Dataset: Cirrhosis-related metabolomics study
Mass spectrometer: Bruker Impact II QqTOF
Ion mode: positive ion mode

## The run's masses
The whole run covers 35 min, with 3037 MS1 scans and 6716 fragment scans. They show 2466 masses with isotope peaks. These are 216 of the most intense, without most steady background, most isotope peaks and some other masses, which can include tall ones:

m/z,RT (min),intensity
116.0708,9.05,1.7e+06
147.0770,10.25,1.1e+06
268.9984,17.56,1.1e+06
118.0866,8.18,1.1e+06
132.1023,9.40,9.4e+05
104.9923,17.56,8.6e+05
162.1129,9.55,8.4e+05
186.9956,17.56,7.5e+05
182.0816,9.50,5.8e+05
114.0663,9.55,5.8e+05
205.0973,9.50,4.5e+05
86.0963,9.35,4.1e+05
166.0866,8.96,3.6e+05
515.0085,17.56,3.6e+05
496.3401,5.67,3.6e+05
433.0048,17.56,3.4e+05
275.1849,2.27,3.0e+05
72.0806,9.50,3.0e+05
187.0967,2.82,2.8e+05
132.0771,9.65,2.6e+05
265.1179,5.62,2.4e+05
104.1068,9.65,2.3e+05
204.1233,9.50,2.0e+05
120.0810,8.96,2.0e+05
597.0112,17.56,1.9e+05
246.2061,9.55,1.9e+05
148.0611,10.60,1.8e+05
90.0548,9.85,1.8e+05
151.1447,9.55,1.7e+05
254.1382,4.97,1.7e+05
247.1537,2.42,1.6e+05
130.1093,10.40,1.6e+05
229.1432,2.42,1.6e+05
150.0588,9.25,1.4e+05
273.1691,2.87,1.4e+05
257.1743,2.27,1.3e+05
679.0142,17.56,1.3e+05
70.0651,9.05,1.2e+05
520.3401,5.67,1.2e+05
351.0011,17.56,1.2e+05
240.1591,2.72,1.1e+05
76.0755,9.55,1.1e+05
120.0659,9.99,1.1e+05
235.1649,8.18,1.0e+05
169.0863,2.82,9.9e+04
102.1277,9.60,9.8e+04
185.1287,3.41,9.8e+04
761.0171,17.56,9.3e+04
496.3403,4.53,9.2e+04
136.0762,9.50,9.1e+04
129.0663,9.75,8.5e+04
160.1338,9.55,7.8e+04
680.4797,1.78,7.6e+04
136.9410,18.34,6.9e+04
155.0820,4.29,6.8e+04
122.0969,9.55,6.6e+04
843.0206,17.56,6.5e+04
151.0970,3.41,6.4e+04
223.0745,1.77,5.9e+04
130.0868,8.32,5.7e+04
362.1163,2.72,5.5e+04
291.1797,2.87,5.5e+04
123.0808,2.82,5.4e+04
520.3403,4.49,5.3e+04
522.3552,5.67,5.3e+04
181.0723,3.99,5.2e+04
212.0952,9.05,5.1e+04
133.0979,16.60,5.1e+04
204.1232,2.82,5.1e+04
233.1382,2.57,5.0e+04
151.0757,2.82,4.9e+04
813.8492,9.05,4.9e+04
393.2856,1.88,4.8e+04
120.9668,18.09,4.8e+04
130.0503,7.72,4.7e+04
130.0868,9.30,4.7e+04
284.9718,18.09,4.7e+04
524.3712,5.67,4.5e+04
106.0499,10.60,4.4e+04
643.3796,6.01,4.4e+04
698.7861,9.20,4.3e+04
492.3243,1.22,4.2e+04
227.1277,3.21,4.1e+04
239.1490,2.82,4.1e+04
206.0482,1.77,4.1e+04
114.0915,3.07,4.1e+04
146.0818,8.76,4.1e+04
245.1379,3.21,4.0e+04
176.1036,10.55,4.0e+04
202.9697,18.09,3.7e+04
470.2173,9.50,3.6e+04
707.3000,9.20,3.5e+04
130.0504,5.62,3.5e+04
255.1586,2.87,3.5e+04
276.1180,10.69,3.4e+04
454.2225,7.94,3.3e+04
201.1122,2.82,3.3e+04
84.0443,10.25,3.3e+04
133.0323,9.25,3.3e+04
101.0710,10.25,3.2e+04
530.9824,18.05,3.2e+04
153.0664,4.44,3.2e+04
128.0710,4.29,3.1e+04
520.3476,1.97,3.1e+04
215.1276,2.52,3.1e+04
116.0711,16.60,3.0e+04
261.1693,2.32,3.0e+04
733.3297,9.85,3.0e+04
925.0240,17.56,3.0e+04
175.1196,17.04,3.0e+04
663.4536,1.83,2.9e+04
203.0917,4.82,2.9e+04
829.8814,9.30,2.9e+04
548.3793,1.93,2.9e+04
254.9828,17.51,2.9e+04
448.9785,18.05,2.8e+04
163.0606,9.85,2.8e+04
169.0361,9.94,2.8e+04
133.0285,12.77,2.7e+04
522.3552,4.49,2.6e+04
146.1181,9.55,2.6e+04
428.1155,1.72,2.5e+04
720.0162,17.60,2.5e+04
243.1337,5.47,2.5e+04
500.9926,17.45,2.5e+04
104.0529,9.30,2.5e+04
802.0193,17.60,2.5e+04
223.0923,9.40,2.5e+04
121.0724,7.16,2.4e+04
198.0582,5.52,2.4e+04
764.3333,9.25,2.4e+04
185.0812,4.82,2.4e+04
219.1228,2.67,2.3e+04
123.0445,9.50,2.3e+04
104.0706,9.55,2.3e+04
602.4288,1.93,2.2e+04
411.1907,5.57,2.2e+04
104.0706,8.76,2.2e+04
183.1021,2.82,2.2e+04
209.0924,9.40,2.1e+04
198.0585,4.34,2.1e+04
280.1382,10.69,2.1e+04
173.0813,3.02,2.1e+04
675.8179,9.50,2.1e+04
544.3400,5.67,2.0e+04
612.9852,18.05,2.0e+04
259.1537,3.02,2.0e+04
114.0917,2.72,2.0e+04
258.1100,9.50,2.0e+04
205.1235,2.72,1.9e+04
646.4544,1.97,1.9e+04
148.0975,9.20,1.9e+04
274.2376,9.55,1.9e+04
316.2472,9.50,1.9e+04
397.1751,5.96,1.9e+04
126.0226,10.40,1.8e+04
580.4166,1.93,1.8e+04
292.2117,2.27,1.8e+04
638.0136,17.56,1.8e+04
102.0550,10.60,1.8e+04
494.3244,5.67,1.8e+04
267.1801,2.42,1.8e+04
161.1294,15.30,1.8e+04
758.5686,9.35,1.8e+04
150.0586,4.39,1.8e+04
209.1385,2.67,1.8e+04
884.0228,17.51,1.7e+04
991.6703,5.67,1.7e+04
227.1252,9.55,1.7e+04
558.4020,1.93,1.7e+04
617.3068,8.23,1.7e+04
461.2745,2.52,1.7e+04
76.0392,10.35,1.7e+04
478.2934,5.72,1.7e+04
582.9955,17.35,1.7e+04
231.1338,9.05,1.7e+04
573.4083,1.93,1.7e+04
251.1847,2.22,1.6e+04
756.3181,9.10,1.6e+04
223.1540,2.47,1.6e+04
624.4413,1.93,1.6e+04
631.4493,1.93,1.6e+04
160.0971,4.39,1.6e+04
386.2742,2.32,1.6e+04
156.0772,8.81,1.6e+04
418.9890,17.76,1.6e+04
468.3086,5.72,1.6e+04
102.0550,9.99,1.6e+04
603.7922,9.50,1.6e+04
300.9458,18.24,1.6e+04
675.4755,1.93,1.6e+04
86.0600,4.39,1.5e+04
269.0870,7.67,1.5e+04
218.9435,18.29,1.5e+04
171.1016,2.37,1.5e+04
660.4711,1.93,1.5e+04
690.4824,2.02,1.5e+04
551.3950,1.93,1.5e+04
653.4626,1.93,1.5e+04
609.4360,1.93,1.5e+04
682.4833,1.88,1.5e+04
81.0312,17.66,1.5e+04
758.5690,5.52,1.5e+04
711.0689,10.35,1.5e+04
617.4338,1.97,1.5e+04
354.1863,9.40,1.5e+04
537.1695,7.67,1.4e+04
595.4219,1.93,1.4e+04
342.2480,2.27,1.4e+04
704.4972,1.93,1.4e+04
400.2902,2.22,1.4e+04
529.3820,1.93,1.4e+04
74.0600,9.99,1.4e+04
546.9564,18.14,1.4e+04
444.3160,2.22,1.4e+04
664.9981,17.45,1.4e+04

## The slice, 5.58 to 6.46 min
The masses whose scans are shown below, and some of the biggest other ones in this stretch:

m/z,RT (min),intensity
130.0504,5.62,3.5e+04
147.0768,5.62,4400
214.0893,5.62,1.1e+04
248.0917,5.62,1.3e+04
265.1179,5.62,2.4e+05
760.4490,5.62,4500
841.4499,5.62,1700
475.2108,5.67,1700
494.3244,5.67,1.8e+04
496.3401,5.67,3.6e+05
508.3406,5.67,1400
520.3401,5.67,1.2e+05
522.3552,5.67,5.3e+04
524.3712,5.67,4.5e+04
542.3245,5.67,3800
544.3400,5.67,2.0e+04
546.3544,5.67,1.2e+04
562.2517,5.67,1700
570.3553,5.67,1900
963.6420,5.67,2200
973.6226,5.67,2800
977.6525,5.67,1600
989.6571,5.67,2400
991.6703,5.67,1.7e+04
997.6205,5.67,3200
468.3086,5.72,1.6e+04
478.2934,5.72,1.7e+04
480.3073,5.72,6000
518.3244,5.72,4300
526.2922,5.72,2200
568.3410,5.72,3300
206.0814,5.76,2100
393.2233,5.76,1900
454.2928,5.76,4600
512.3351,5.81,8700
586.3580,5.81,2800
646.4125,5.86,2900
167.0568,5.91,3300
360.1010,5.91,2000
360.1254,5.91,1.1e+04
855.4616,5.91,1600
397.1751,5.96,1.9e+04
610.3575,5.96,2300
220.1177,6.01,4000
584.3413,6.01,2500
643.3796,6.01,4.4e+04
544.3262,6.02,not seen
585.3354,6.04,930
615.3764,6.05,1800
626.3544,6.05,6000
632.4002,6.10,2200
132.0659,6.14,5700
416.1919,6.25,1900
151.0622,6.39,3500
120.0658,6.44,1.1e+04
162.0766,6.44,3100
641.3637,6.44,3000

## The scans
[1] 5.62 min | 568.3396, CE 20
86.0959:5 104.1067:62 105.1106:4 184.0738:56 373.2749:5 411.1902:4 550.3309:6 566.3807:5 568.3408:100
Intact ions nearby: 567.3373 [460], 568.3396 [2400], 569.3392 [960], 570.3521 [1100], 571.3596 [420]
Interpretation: lysophosphatidylcholine; LPC 22:6; C30H50NO7P; [M+H]+. The chain is known only by its carbons and double bonds.
Peak assignments: 86.0959: C5H12N+; 104.1067: C5H14NO+; 184.0738: C5H15NO4P+; 373.2749: C24H37O3+; 411.1902: C21H32O6P+; 550.3309: C30H49NO6P+ (H2O lost); 568.3408: C30H51NO7P+ precursor

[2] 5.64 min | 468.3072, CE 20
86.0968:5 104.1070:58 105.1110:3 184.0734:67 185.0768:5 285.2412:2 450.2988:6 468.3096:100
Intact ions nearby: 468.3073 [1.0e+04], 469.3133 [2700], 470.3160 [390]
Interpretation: LPC 14:0, C22H46NO7P, [M+H]+; lysophosphatidylcholine by its class-specific fragments. The spectrum gives chain length, not branching or attachment site.
Peak assignments: 86.0968: C5H12N+; 104.1070: C5H14NO+; 184.0734: C5H15NO4P+; 450.2988: C22H45NO6P+ (H2O lost); 468.3096: C22H47NO7P+ precursor

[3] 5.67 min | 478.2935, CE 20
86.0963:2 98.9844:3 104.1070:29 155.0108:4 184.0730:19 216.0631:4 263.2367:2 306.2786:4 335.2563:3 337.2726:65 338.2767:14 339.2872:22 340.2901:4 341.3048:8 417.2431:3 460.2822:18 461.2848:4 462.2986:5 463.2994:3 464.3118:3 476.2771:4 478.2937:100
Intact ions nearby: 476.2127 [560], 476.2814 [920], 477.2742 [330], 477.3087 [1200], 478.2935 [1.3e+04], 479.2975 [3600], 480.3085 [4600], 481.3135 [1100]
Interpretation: Ion formula C23H45NO7P+; adduct and structure open. Confidence 0.98.
Peak assignments: 98.9844: H4O4P+; 104.1070: C5H14NO+; 155.0108: C3H8O5P+; 184.0730: C5H15NO4P+; 216.0631: C5H15NO6P+; 306.2786: C20H36NO+; 335.2563: C21H35O3+; 337.2726: C21H37O3+; 339.2872: C21H39O3+; 341.3048: C21H41O3+; 417.2431: C21H38O6P+ (C2H7NO lost); 460.2822: C23H43NO6P+ (H2O lost); 478.2937: C23H45NO7P+ precursor

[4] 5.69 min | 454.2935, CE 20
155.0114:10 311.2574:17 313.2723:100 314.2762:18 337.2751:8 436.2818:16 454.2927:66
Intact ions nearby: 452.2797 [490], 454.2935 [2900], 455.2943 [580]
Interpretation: LPE 16:0, C21H44NO7P, [M+H]+; lysophosphatidylethanolamine by its class-specific fragments.
Peak assignments: 311.2574: C19H35O3+; 313.2723: C19H37O3+; 436.2818: C21H43NO6P+ (H2O lost); 454.2927: C21H45NO7P+ precursor

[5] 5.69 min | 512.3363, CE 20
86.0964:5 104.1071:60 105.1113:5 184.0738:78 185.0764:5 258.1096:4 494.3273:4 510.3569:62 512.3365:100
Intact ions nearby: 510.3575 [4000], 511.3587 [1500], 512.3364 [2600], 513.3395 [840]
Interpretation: Tentatively the lipid LPC 16:0;O (C24H50NO8P, [M+H]+). A better scan would help confirm this. Confidence 0.78.
Peak assignments: 86.0964: C5H12N+; 104.1071: C5H14NO+; 184.0738: C5H15NO4P+; 258.1096: C8H21NO6P+; 494.3273: C24H49NO7P+ (H2O lost); 512.3365: C24H51NO8P+ precursor

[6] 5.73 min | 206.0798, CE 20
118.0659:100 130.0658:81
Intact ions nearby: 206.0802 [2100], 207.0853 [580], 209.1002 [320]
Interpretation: [M+H]+ of C11H11NO3; probably Indolelactic acid, O=C(O)C(O)Cc1c[nH]c2ccccc12 or a near isomer. Confidence 0.83.
Peak assignments: 118.0659: C8H8N+ (C3H4O3 lost); 130.0658: C9H8N+ (C2H4O3 lost)
Ranked candidates for C11H11NO3 [M+H]+: Indolelactic acid, O=C(O)C(O)Cc1c[nH]c2ccccc12, p=18%; Gentianamine, C=Cc1cncc2c1C(CO)COC2=O, p=3%; something else, p=79%

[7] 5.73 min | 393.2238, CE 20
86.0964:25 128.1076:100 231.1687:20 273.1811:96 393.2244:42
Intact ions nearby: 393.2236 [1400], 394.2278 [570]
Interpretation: Likely formula C17H32N2O8 ([M+H]+, ion C17H33N2O8+). Confidence 0.85.
Peak assignments: 86.0964: C5H12N+; 128.1076: C7H14NO+; 231.1687: C11H23N2O3+; 273.1811: C13H25N2O4+; 393.2244: C17H33N2O8+ precursor

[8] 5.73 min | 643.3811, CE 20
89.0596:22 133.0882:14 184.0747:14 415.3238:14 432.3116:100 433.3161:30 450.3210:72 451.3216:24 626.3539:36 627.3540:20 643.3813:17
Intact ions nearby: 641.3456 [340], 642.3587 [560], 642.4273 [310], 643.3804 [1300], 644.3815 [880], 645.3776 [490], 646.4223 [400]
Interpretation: Likely formula C32H51NO11 ([M+NH4]+, ion C32H55N2O11+). Confidence 0.83.
Peak assignments: 89.0596: C4H9O2+; 184.0747: C12H10NO+; 415.3238: C27H43O3+; 432.3116: C26H42NO4+; 450.3210: C26H44NO5+; 626.3539: C32H52NO11+ (NH3 lost); 627.3540: C31H51N2O11+ (CH4 lost); 643.3813: C32H55N2O11+ precursor
Ranked candidates for C32H51NO11 [M+NH4]+: Glycochenodeoxycholic acid 3-glucuronide, CC(CCC(=O)NCC(=O)O)C1CCC2C3C(O)CC4CC(OC5OC(C(=O)O)C(O)C(O)C5O)CCC4(C)C3CCC12C, p=18%; CC(CCC(=O)NCC(=O)O)C1CCC2C3CCC4CC(OC5OC(C(=O)O)C(O)C(O)C5O)CCC4(C)C3CC(O)C12C (in silico), p=7%; something else, p=75%

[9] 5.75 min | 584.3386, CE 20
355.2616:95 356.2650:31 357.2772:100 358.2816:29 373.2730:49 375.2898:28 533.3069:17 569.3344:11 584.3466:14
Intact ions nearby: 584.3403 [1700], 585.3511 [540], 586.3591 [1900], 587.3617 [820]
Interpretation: Best ion formula, uncertain: C30H51NO8P+. Confidence 0.82. Class: Glycerophospholipids. A better scan would help confirm this.
Peak assignments: 357.2772: C24H37O2+; 373.2730: C24H37O3+; 375.2898: C24H39O3+

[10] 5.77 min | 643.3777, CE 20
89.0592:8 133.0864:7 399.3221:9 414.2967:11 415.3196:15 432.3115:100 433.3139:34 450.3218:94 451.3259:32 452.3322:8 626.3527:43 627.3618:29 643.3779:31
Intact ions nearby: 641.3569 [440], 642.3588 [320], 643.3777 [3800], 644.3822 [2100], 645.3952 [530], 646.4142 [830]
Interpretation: Likely formula C32H51NO11 ([M+NH4]+, ion C32H55N2O11+). Confidence 0.84.
Peak assignments: 89.0592: C4H9O2+; 133.0864: C6H13O3+; 432.3115: C26H42NO4+; 450.3218: C26H44NO5+; 626.3527: C32H52NO11+ (NH3 lost); 643.3779: C32H55N2O11+ precursor
Ranked candidates for C32H51NO11 [M+NH4]+: Glycochenodeoxycholic acid 3-glucuronide, CC(CCC(=O)NCC(=O)O)C1CCC2C3C(O)CC4CC(OC5OC(C(=O)O)C(O)C(O)C5O)CCC4(C)C3CCC12C, p=18%; CC(CCC(=O)NCC(=O)O)C1CCC2C3CCC4CC(OC5OC(C(=O)O)C(O)C(O)C5O)CCC4(C)C3CC(O)C12C (in silico), p=7%; something else, p=75%

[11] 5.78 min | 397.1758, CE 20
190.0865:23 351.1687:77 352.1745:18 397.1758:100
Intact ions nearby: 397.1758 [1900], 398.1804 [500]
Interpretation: Benazeprilat, O=C(O)CN1C(=O)C(NC(CCc2ccccc2)C(=O)O)CCc2ccccc21 or a close isomer (C22H24N2O5, [M+H]+). Confidence 0.97.
Peak assignments: 190.0865: C11H12NO2+; 351.1687: C21H23N2O3+ (CH2O2 lost); 397.1758: C22H25N2O5+ precursor

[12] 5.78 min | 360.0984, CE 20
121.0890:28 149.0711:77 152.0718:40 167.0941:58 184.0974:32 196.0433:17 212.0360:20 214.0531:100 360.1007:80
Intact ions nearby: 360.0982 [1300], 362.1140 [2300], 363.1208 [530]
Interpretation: Likely formula C17H17N3O4S ([M+H]+, ion C17H18N3O4S+). Confidence 0.95.
Peak assignments: 149.0711: C8H9N2O+; 152.0718: C8H10NO2+; 184.0974: C9H14NO3+; 196.0433: C9H10NO2S+; 214.0531: C9H12NO3S+; 360.1007: C17H18N3O4S+ precursor

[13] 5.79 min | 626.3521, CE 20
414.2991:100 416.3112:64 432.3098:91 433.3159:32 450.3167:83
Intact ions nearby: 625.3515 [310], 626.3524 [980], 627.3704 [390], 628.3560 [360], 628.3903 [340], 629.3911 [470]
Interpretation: Elutes with scan 8, and together they fit one molecule, C32H51NO11, as [M+NH4]+ there and [M+H]+ here. So this ion is probably C32H52NO11+.
Peak assignments: 414.2991: C26H40NO3+; 432.3098: C26H42NO4+
Ranked candidates for C32H51NO11 [M+H]+: CC(CCC(=O)NCC(=O)O)C1CCC2C3CCC4CC(OC5OC(C(=O)O)C(O)C(O)C5O)CCC4(C)C3CC(O)C12C (in silico), p=9%; Glycochenodeoxycholic acid 3-glucuronide, CC(CCC(=O)NCC(=O)O)C1CCC2C3C(O)CC4CC(OC5OC(C(=O)O)C(O)C(O)C5O)CCC4(C)C3CCC12C, p=8%; something else, p=83%

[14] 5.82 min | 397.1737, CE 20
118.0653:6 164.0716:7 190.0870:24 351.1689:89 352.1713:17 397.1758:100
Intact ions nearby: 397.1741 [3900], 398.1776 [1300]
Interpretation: Benazeprilat, O=C(O)CN1C(=O)C(NC(CCc2ccccc2)C(=O)O)CCc2ccccc21 or a close isomer (C22H24N2O5, [M+H]+). Confidence 0.98.
Peak assignments: 118.0653: C8H8N+; 164.0716: C9H10NO2+; 190.0870: C11H12NO2+; 351.1689: C21H23N2O3+ (CH2O2 lost); 397.1758: C22H25N2O5+ precursor

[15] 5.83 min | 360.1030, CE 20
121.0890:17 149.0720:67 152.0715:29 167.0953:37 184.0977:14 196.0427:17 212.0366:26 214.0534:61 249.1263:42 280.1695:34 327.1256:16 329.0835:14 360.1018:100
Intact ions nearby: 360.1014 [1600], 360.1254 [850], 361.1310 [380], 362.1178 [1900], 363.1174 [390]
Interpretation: Likely formula C17H17N3O4S ([M+H]+, ion C17H18N3O4S+). Confidence 0.91.
Peak assignments: 149.0720: C8H9N2O+; 152.0715: C8H10NO2+; 184.0977: C9H14NO3+; 196.0427: C9H10NO2S+; 214.0534: C9H12NO3S+; 360.1018: C17H18N3O4S+ precursor

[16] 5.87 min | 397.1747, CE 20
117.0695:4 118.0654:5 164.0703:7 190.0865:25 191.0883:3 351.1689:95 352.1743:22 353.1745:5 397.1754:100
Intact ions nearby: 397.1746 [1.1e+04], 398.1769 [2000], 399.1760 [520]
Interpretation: Benazeprilat, O=C(O)CN1C(=O)C(NC(CCc2ccccc2)C(=O)O)CCc2ccccc21 or a close isomer (C22H24N2O5, [M+H]+). Confidence 0.99. Class: Carboxylic acids and derivatives.
Peak assignments: 117.0695: C9H9+; 118.0654: C8H8N+; 164.0703: C9H10NO2+; 190.0865: C11H12NO2+; 351.1689: C21H23N2O3+ (CH2O2 lost); 397.1754: C22H25N2O5+ precursor

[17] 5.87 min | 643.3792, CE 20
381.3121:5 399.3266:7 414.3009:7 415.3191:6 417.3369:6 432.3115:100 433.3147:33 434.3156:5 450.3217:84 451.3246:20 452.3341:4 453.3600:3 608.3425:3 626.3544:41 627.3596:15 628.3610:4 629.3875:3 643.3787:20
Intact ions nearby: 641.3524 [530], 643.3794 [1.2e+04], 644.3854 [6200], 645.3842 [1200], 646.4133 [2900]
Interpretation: Likely formula C32H51NO11 ([M+NH4]+, ion C32H55N2O11+). Confidence 0.84. Class: Steroids and steroid derivatives.
Peak assignments: 414.3009: C26H40NO3+; 432.3115: C26H42NO4+; 450.3217: C26H44NO5+; 626.3544: C32H52NO11+ (NH3 lost); 643.3787: C32H55N2O11+ precursor
Ranked candidates for C32H51NO11 [M+NH4]+: Glycochenodeoxycholic acid 3-glucuronide, CC(CCC(=O)NCC(=O)O)C1CCC2C3C(O)CC4CC(OC5OC(C(=O)O)C(O)C(O)C5O)CCC4(C)C3CCC12C, p=18%; CC(CCC(=O)NCC(=O)O)C1CCC2C3CCC4CC(OC5OC(C(=O)O)C(O)C(O)C5O)CCC4(C)C3CC(O)C12C (in silico), p=7%; something else, p=75%

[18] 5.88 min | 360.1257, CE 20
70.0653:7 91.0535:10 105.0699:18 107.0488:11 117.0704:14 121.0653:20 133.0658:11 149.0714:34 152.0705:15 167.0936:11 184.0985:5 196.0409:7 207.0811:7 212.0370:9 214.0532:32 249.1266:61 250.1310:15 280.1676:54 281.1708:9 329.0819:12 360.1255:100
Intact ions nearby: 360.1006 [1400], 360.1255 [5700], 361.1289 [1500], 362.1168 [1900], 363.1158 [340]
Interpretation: Likely formula C19H21NO4S ([M+H]+, ion C19H22NO4S+). Confidence 0.94.
Peak assignments: 70.0653: C4H8N+; 91.0535: C7H7+; 105.0699: C8H9+; 107.0488: C7H7O+; 117.0704: C9H9+; 121.0653: C8H9O+; 133.0658: C9H9O+; 152.0705: C8H10NO2+; 184.0985: C9H14NO3+; 207.0811: C15H11O+; 214.0532: C9H12NO3S+; 249.1266: C18H17O+; 280.1676: C19H22NO+ (SO3 lost); 329.0819: C18H17O4S+ (CH5N lost); 360.1255: C19H22NO4S+ precursor
Ranked candidates for C19H21NO4S [M+H]+: CNCCC=C1c2ccccc2CCc2ccc(OS(=O)(=O)O)cc21 (in silico), p=13%; CNCCC=C1c2ccccc2CCc2cc(OS(=O)(=O)O)ccc21 (in silico), p=7%; something else, p=80%

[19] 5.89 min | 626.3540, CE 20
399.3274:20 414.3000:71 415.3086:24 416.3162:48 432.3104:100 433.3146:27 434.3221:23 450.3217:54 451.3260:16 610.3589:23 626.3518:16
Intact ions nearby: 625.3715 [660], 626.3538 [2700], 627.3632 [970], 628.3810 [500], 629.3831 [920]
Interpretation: Elutes with scan 8, and the two masses fit one molecule, C32H51NO11, as [M+NH4]+ there and [M+H]+ here. So this ion is probably C32H52NO11+.
Peak assignments: 399.3274: C27H43O2+; 414.3000: C26H40NO3+; 415.3086: C23H43O6+; 416.3162: C26H42NO3+; 432.3104: C26H42NO4+; 450.3217: C26H44NO5+; 626.3518: C32H52NO11+ precursor
Ranked candidates for C32H51NO11 [M+H]+: Glycochenodeoxycholic acid 3-glucuronide, CC(CCC(=O)NCC(=O)O)C1CCC2C3C(O)CC4CC(OC5OC(C(=O)O)C(O)C(O)C5O)CCC4(C)C3CCC12C, p=19%; CC(CCC(=O)NCC(=O)O)C1CCC2C3CCC4CC(OC5OC(C(=O)O)C(O)C(O)C5O)CCC4(C)C3CC(O)C12C (in silico), p=3%; something else, p=78%

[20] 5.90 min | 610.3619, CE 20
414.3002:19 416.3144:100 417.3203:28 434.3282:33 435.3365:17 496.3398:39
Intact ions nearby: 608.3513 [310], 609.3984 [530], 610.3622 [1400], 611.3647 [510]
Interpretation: Precursor loses C6H8O6 to 434.3282.

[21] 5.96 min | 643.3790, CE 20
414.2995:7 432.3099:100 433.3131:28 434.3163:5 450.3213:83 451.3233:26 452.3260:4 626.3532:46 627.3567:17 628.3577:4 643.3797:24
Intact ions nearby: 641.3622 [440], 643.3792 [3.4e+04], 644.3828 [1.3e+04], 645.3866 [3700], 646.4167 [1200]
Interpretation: Likely formula C32H51NO11 ([M+NH4]+, ion C32H55N2O11+). Confidence 0.85.
Peak assignments: 414.2995: C26H40NO3+; 432.3099: C26H42NO4+; 450.3213: C26H44NO5+; 626.3532: C32H52NO11+ (NH3 lost); 643.3797: C32H55N2O11+ precursor
Ranked candidates for C32H51NO11 [M+NH4]+: Glycochenodeoxycholic acid 3-glucuronide, CC(CCC(=O)NCC(=O)O)C1CCC2C3C(O)CC4CC(OC5OC(C(=O)O)C(O)C(O)C5O)CCC4(C)C3CCC12C, p=18%; CC(CCC(=O)NCC(=O)O)C1CCC2C3CCC4CC(OC5OC(C(=O)O)C(O)C(O)C5O)CCC4(C)C3CC(O)C12C (in silico), p=7%; something else, p=75%

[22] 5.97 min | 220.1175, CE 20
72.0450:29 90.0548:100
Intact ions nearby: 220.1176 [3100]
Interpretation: Likely formula C9H17NO5 ([M+H]+, ion C9H18NO5+). Confidence 0.91.
Peak assignments: 72.0450: C3H6NO+; 90.0548: C3H8NO2+
Ranked candidates for C9H17NO5 [M+H]+: pantothenic acid, CC(C)(CO)C(O)C(=O)NCCC(=O)O, p=11%; something else, p=89%

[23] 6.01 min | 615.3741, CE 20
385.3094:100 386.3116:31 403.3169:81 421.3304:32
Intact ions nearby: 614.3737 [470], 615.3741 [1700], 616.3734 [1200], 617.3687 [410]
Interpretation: Likely formula C32H54O11 ([M+H]+, ion C32H55O11+). Confidence 0.92.
Peak assignments: 385.3094: C26H41O2+; 403.3169: C26H43O3+; 421.3304: C26H45O4+

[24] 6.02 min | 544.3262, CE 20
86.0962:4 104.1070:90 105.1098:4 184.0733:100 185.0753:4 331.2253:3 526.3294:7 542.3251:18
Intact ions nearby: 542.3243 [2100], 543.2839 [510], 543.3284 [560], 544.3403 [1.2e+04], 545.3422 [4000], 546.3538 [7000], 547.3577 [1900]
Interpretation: Candidate ion formulas, none certain: C24H51NO10P+, score 0.24. Small ions: 104.1070 C5H14NO+. Commonly read as 104.1070 (choline), though other structures fit.

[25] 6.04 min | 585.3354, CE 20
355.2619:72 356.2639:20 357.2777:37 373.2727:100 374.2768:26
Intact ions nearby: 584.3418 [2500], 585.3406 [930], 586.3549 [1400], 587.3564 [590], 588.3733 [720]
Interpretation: Candidate ion formulas, none certain: C34H50O6P+, score 0.11.

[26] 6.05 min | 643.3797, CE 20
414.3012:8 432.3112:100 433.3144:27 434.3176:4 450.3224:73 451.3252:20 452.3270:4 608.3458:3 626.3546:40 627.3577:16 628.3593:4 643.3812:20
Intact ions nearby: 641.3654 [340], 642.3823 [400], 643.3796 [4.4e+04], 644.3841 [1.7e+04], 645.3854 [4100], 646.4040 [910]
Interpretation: Likely formula C32H51NO11 ([M+NH4]+, ion C32H55N2O11+). Confidence 0.85.
Peak assignments: 414.3012: C26H40NO3+; 432.3112: C26H42NO4+; 450.3224: C26H44NO5+; 626.3546: C32H52NO11+ (NH3 lost); 643.3812: C32H55N2O11+ precursor
Ranked candidates for C32H51NO11 [M+NH4]+: Glycochenodeoxycholic acid 3-glucuronide, CC(CCC(=O)NCC(=O)O)C1CCC2C3C(O)CC4CC(OC5OC(C(=O)O)C(O)C(O)C5O)CCC4(C)C3CCC12C, p=18%; CC(CCC(=O)NCC(=O)O)C1CCC2C3CCC4CC(OC5OC(C(=O)O)C(O)C(O)C5O)CCC4(C)C3CC(O)C12C (in silico), p=7%; something else, p=75%

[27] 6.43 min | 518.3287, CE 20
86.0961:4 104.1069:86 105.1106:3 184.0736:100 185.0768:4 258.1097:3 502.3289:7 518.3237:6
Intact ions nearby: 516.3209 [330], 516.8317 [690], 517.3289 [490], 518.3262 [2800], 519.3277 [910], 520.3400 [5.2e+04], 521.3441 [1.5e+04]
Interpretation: Likely formula C26H48NO7P ([M+H]+, ion C26H49NO7P+). Confidence 0.89. Class: Glycerophospholipids.
Peak assignments: 86.0961: C5H12N+; 104.1069: C5H14NO+; 184.0736: C5H15NO4P+; 518.3237: C26H49NO7P+ precursor

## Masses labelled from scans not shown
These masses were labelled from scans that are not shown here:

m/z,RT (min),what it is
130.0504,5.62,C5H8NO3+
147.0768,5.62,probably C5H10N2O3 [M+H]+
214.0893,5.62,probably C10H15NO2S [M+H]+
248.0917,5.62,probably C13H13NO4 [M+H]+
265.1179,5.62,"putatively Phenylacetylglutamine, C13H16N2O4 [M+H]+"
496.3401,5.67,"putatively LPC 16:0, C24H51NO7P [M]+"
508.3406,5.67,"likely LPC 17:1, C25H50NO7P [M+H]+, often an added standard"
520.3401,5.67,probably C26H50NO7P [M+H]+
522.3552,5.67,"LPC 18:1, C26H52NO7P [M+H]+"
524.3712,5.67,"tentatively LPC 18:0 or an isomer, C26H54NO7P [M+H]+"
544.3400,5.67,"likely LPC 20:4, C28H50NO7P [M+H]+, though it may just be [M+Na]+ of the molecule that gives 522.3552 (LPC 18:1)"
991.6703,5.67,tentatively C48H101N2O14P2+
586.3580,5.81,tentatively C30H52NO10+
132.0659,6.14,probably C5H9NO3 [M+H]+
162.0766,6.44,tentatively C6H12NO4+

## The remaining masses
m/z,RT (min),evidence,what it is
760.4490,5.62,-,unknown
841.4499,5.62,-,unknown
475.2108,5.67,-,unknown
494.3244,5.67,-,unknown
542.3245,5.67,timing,probably [M+Na]+ of the molecule that gives 520.3401 (C26H50NO7P)
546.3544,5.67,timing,probably [M+Na]+ of the molecule that gives 524.3712 (tentatively LPC 18:0 or an isomer)
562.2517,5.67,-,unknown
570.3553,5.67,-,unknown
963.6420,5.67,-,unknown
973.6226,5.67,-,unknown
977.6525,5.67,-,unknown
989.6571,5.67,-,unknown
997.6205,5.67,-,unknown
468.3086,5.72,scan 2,"LPC 14:0, C22H46NO7P [M+H]+"
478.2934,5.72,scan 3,C23H45NO7P+
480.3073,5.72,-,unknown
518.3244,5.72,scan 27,probably C26H48NO7P [M+H]+
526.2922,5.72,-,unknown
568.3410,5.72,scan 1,"LPC 22:6, C30H50NO7P [M+H]+"
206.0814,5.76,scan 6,"likely Indolelactic acid or an isomer, C11H11NO3 [M+H]+"
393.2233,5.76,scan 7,probably C17H32N2O8 [M+H]+
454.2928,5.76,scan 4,"LPE 16:0, C21H44NO7P [M+H]+"
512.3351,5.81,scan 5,"tentatively LPC 16:0;O, C24H50NO8P [M+H]+"
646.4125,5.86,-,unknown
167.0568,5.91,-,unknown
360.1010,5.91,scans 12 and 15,probably C17H17N3O4S [M+H]+
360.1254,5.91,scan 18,probably C19H21NO4S [M+H]+
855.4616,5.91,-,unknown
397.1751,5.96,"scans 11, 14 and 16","Benazeprilat or an isomer, C22H24N2O5 [M+H]+"
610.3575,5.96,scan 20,unknown
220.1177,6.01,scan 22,probably C9H17NO5 [M+H]+
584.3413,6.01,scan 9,tentatively C30H51NO8P+
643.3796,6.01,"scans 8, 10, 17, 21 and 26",probably C32H51NO11 [M+NH4]+
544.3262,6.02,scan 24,unknown
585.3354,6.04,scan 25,unknown
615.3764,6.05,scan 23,probably C32H54O11 [M+H]+
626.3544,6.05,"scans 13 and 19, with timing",probably [M+H]+ of the molecule that gives 643.3796 (C32H51NO11)
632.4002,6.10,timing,probably [M+NH4]+ of the molecule that gives 615.3764 (C32H54O11)
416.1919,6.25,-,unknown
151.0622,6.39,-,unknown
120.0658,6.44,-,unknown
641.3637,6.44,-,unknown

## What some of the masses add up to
- At 5.67 min, 2 masses probably come from one molecule, tentatively LPC 18:0 or an isomer (C26H54NO7P): 524.3712 [M+H]+ and 546.3544 [M+Na]+.
- At 5.67 min, 2 masses probably come from one molecule, C26H50NO7P: 520.3401 [M+H]+ and 542.3245 [M+Na]+.
- At 6.01 min, 2 masses probably come from one molecule, C32H51NO11: 643.3796 [M+NH4]+ and 626.3544 [M+H]+.
- At 6.05 min, 2 masses probably come from one molecule, C32H54O11: 615.3764 [M+H]+ and 632.4002 [M+NH4]+.